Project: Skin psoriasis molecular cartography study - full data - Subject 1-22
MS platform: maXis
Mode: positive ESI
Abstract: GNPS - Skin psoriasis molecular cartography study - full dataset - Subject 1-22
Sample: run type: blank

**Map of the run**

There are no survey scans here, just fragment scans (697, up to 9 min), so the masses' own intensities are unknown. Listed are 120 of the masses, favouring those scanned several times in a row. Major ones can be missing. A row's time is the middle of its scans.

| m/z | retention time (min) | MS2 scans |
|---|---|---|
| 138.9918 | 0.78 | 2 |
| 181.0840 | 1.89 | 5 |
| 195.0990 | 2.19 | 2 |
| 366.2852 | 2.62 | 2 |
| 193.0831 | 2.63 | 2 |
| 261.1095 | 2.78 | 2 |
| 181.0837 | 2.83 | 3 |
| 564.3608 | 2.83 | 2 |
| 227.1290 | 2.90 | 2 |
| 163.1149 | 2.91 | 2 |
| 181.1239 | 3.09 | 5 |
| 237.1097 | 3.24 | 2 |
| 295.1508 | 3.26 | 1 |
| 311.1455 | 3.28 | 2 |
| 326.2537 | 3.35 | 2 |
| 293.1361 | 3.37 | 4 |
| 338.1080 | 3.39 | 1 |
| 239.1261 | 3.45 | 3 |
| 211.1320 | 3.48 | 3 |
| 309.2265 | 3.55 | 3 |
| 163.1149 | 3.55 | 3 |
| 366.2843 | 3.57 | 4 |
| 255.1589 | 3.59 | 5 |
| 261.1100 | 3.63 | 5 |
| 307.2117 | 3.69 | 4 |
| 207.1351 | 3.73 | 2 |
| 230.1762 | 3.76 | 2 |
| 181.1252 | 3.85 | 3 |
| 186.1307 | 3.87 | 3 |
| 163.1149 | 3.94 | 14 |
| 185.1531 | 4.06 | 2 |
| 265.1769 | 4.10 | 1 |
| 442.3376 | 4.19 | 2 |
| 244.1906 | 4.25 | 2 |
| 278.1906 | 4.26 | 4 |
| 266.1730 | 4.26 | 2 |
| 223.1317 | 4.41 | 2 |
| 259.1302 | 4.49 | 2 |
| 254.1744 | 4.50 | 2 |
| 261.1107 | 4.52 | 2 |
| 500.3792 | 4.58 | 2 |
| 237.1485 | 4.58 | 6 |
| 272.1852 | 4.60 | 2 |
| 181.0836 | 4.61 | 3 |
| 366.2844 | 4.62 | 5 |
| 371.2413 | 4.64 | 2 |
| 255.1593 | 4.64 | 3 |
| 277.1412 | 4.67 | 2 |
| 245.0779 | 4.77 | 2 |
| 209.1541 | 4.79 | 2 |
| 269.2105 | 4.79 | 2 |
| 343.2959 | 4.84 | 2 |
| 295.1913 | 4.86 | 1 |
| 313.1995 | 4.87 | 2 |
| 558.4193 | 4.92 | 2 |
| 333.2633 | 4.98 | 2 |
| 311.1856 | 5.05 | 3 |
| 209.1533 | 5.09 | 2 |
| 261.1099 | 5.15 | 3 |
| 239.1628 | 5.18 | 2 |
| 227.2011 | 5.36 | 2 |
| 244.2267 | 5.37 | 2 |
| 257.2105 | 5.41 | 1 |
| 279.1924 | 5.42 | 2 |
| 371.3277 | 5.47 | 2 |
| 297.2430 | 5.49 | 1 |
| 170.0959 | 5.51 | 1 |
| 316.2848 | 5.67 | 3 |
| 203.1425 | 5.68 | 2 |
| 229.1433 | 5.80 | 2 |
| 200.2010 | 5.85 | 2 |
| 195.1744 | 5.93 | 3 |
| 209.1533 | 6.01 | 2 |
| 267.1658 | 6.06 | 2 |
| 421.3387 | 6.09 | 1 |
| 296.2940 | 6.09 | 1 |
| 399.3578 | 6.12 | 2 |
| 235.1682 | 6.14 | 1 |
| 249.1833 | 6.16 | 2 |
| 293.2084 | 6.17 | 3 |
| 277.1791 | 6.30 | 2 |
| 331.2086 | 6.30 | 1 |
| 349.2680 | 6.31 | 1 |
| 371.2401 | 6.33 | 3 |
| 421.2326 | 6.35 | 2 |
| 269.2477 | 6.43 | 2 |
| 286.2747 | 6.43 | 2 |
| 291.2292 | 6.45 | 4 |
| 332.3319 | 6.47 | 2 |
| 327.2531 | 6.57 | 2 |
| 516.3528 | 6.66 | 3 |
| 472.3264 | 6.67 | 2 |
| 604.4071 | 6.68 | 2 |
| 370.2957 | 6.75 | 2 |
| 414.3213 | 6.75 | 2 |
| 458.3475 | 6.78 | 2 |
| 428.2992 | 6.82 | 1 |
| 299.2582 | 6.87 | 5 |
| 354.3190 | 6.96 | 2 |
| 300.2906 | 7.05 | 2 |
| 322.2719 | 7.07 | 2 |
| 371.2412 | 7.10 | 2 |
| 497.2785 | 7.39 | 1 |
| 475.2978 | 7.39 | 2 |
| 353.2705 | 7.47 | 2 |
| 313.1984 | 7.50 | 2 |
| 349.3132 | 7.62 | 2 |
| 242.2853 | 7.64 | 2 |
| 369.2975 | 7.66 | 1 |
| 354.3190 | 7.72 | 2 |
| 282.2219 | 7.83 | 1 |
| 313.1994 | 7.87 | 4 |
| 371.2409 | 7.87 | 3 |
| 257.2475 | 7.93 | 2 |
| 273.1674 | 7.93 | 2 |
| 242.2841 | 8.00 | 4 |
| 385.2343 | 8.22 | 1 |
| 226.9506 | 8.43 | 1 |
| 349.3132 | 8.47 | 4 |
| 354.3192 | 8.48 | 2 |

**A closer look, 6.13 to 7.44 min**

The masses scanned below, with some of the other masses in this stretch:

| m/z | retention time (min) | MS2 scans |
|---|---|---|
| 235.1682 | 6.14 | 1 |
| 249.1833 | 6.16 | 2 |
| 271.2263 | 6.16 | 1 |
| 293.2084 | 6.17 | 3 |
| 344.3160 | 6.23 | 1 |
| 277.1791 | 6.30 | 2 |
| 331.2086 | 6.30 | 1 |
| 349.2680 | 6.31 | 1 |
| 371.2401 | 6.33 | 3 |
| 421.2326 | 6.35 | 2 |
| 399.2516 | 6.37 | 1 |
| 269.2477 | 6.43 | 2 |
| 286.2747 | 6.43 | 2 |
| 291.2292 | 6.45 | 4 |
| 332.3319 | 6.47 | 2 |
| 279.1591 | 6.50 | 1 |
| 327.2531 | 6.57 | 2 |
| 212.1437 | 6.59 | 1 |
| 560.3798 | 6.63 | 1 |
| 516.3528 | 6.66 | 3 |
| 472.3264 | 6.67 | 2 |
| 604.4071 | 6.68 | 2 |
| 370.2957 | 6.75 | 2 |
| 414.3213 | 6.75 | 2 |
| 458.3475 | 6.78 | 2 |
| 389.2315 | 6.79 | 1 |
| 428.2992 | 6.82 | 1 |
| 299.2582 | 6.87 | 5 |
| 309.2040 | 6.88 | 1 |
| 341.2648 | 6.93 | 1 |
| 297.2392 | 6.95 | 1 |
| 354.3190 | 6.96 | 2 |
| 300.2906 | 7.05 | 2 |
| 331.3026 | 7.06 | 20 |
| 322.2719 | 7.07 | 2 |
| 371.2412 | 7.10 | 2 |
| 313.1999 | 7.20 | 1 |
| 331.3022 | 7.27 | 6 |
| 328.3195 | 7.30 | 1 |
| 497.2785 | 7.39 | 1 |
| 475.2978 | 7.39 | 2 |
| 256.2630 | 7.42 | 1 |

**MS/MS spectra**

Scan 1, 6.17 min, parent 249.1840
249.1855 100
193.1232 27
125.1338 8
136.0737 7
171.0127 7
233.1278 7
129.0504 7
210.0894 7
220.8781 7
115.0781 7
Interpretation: Ranked ion formulas (unconfirmed): C16H25O2+ 0.10. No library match.

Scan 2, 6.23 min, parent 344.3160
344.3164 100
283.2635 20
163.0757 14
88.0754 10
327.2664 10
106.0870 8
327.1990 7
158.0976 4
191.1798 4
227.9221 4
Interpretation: Composition C20H42NO3+; not identified further.

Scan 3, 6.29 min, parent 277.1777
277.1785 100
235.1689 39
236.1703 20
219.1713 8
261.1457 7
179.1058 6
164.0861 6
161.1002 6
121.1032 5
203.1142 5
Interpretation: Composition C17H25O3+; not identified further. A better scan would help confirm this.

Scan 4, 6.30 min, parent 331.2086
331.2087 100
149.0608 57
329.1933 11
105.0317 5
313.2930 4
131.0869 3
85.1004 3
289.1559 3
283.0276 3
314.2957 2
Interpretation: Fragments with one fitting formula: 85.1004 C6H13+. No formula scored well. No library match.

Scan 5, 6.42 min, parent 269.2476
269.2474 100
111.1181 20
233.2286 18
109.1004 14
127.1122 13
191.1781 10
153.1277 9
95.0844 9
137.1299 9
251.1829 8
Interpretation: Composition C17H33O2+; not identified further.

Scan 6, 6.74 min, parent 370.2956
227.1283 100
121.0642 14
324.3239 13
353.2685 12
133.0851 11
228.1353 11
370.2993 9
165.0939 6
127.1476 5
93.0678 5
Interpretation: Tentatively CCCCCCC(C)(C)c1ccc(OCCOCCOCCO)cc1 or a related isomer (C21H36O4, [M+NH4]+). Estimated probability 0.50.
Peak formulas, by exact mass: 121.0642 C8H9O+; 127.1476 C9H19+; 227.1283 C12H19O4+; 353.2685 C21H37O4+ (loss of NH3)
Structure candidates for C21H36O4 [M+NH4]+, most likely first: CCCCCCC(C)(C)c1ccc(OCCOCCOCCO)cc1: 43%; 2-[2-[2-(4-nonylphenoxy)ethoxy]ethoxy]ethanol, CCCCCCCCCc1ccc(OCCOCCOCCO)cc1: 3%; none of these: 54%

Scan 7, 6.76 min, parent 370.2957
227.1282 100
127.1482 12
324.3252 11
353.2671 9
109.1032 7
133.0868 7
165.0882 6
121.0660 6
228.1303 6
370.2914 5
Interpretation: Best ion formula, uncertain: C21H40NO4+. Estimated probability 0.54.
Peak formulas, by exact mass: 127.1482 C9H19+; 227.1282 C12H19O4+; 353.2671 C21H37O4+ (loss of NH3); 370.2914 precursor

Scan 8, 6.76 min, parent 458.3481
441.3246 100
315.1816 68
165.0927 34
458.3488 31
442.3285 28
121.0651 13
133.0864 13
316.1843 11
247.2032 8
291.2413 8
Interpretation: Composition C25H48NO6+; not identified further. A better scan would help confirm this.

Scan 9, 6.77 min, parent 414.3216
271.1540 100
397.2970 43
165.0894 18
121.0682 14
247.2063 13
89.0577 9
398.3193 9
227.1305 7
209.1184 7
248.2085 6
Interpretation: C23H44NO5+; most likely C23H40O5 as [M+NH4]+. No structure assigned. A better scan would help confirm this. Estimated probability 0.92.
Peak formulas, by exact mass: 209.1184 C12H17O3+; 271.1540 C14H23O5+; 397.2970 C23H41O5+ (loss of NH3)
Structure candidates for C23H40O5 [M+NH4]+, most likely first: CCCCCCC(C)(C)c1ccc(OCCOCCOCCOCCO)cc1: 37%; none of these: 63%

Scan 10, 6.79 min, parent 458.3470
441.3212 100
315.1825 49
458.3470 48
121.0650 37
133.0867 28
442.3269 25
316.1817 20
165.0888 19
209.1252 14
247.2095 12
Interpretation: C25H48NO6+; most likely C25H44O6 as [M+NH4]+. No structure assigned. A better scan would help confirm this. Estimated probability 0.79.
Peak formulas, by exact mass: 121.0650 C8H9O+; 441.3212 C25H45O6+ (loss of NH3); 458.3470 precursor
Structure candidates for C25H44O6 [M+NH4]+, most likely first: CCCCCCC(C)(C)c1ccc(OCCOCCOCCOCCOCCO)cc1: 36%; CCCCCCCCCc1ccc(OCCOCCOCCOCCOCCO)cc1: 4%; CCC(C)CCC(CC)c1ccc(OCCOCCOCCOCCOCCO)cc1: 3%; CCCCCC(C)(CC)c1ccc(OCCOCCOCCOCCOCCO)cc1: 3%; none of these: 54%

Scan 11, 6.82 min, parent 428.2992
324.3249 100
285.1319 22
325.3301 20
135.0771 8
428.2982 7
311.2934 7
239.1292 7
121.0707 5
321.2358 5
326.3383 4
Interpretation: Ranked ion formulas (unconfirmed): C23H42NO6+ 0.28. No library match.

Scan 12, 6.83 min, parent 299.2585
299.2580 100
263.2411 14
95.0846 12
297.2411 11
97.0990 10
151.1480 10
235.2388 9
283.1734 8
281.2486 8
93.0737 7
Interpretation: Best ion formula, uncertain: C18H35O3+.

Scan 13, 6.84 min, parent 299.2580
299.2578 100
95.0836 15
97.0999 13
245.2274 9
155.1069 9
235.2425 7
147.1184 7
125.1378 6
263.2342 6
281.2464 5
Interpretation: Composition C18H35O3+; not identified further.

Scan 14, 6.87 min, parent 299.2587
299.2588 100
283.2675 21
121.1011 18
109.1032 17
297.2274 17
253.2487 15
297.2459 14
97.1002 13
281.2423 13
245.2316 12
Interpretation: Best ion formula, uncertain: C18H35O3+.

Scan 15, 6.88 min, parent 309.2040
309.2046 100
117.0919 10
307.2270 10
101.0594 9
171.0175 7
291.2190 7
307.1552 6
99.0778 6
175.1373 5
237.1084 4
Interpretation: Best ion formula, uncertain: C18H29O4+. The call may need more than this one scan.

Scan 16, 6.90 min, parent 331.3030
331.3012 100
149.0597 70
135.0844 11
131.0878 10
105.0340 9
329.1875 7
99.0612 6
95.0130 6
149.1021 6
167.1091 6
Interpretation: Fragments with one fitting formula: 95.0130 C5H3O2+. No formula scored well. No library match.

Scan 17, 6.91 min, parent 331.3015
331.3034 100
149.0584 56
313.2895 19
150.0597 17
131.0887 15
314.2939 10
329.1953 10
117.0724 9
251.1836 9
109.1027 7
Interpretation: Neutral losses: H2O to 313.2895. No formula scored well. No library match.

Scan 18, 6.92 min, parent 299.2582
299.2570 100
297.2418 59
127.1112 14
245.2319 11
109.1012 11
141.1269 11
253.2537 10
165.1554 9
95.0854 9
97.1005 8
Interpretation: Composition C18H35O3+; not identified further.

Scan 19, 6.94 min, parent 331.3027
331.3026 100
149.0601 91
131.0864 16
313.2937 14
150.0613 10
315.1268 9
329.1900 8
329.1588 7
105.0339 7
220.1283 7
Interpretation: Neutral losses: H2O to 313.2937. Fragments with one fitting formula: 131.0864 C10H11+. No formula scored well. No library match.

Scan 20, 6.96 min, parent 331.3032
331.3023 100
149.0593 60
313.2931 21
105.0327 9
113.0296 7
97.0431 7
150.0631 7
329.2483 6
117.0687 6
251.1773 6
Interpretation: Neutral losses: H2O to 313.2931. No formula scored well. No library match.

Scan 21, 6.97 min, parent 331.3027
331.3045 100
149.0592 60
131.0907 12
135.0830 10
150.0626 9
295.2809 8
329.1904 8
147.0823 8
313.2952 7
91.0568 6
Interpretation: Neutral losses: 2 H2O to 295.2809. No formula scored well. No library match.

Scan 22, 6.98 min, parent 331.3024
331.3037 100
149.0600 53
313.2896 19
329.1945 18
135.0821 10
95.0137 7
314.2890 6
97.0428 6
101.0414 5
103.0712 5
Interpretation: Fragments with one fitting formula: 95.0137 C5H3O2+. No formula scored well. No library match.

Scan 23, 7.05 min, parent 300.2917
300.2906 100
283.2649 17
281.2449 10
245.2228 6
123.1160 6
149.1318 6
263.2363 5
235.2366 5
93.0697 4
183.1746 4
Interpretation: Composition C18H38NO2+; not identified further. A better scan would help confirm this.

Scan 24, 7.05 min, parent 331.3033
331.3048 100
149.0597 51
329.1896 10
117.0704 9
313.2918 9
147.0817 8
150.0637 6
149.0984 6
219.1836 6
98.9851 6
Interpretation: Neutral losses: H2O to 313.2918. Fragments with one fitting formula: 117.0704 C9H9+. No formula scored well. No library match.

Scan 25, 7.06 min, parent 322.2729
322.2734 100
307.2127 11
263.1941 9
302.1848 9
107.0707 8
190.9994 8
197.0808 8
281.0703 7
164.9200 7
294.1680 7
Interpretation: Best ion formula, uncertain: C18H37NNaO2+. This ion alone may not settle the call.

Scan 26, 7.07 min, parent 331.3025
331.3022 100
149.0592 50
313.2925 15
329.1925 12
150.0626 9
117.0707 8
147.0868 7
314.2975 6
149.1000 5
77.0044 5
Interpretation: Neutral losses: H2O to 313.2925. Fragments with one fitting formula: 117.0707 C9H9+. No formula scored well. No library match.

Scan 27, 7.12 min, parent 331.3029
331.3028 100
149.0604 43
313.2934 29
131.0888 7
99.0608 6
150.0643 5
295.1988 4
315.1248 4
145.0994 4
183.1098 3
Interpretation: Neutral losses: H2O to 313.2934. No formula scored well. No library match.

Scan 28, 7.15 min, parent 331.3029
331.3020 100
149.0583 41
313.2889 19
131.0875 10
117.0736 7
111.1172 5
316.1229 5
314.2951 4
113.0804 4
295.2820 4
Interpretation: Fragments with one fitting formula: 111.1172 C8H15+. No formula scored well. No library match.

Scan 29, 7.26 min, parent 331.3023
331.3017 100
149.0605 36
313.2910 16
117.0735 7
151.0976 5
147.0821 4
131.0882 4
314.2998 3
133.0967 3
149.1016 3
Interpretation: Neutral losses: H2O to 313.2910. No formula scored well. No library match.

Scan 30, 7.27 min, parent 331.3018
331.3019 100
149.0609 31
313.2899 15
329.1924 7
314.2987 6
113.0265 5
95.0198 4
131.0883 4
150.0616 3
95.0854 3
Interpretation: Neutral losses: H2O to 313.2899. Fragments with one fitting formula: 95.0854 C7H11+. No formula scored well. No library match.

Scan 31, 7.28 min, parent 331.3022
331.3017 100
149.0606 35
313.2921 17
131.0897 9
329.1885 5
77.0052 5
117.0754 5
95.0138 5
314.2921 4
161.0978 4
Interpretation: Neutral losses: H2O to 313.2921. Fragments with one fitting formula: 95.0138 C5H3O2+. No formula scored well. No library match.

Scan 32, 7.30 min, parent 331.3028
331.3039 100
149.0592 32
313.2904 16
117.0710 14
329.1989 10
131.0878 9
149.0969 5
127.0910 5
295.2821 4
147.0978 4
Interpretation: Neutral losses: H2O to 313.2904, 2 H2O to 295.2821. Fragments with one fitting formula: 149.0969 C10H13O+. No formula scored well. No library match.

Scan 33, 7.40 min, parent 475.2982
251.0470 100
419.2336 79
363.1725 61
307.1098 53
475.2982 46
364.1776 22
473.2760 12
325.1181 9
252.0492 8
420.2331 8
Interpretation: C28H44O4P+; most likely C28H43O4P as [M+H]+. No structure assigned. Estimated probability 0.86.
Peak formulas, by exact mass: 307.1098 C16H20O4P+; 363.1725 C20H28O4P+; 419.2336 C24H36O4P+ (loss of C4H8); 475.2982 precursor

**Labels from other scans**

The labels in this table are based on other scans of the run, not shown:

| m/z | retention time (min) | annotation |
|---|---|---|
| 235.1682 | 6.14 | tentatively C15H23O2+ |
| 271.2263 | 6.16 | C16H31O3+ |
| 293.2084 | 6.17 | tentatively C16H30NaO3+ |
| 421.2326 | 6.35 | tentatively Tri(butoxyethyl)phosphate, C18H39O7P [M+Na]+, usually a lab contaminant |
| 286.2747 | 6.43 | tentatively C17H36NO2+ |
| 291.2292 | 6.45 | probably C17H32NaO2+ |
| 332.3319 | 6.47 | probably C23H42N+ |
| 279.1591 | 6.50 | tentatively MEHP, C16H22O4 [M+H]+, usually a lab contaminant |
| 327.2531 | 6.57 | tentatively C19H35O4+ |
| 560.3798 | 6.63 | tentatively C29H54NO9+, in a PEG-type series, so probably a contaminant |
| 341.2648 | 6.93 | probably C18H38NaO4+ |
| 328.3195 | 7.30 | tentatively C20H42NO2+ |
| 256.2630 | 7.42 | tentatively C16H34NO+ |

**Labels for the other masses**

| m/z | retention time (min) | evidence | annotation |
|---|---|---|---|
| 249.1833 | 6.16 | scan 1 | unlabelled |
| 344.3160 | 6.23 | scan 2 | probably C20H42NO3+ |
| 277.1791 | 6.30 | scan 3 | probably C17H25O3+ |
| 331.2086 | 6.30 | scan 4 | unlabelled |
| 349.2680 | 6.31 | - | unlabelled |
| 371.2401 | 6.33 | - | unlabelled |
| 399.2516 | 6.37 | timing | probably [M+H]+ of the molecule that gives 421.2326 (tentatively Tri(butoxyethyl)phosphate), usually a lab contaminant |
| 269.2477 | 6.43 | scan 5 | probably C17H33O2+ |
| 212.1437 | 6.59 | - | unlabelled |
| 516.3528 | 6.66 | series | probably a PEG-type polymer or detergent, in a series with steps of C2H4O |
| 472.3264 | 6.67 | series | probably a PEG-type polymer or detergent, in a series with steps of C2H4O |
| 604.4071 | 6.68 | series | probably a PEG-type polymer or detergent, in a series with steps of C2H4O |
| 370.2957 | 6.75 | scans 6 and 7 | tentatively CCCCCCC(C)(C)c1ccc(OCCOCCOCCO)cc1 or an isomer, C21H36O4 [M+NH4]+, usually a lab contaminant |
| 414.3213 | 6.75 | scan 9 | probably C23H40O5 [M+NH4]+ |
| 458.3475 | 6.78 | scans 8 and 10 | probably C25H44O6 [M+NH4]+ |
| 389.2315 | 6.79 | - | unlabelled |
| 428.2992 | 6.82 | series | probably a PEG-type polymer or detergent, in a series with steps of C2H4O |
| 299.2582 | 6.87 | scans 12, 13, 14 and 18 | tentatively C18H35O3+ |
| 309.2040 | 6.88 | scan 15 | tentatively C18H29O4+ |
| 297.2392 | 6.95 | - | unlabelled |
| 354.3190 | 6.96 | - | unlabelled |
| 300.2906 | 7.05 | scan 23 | probably C18H38NO2+ |
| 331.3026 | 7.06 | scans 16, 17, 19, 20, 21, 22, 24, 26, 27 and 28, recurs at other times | unlabelled (perhaps background, or a peak's tail) |
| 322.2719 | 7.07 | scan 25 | tentatively C18H37NNaO2+ |
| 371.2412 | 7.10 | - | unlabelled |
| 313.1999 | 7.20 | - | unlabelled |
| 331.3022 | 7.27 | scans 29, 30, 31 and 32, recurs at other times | unlabelled (perhaps background, or a peak's tail) |
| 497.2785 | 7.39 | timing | probably [M+Na]+ of the molecule that gives 475.2978 (C28H43O4P) |
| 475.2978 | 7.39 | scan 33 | probably C28H43O4P [M+H]+ |

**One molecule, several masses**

- At 6.35 min, 2 masses probably come from one molecule, tentatively Tri(butoxyethyl)phosphate (C18H39O7P), usually a lab contaminant: 421.2326 [M+Na]+ and 399.2516 [M+H]+.
- At 7.39 min, 2 masses probably come from one molecule, C28H43O4P: 475.2978 [M+H]+ and 497.2785 [M+Na]+.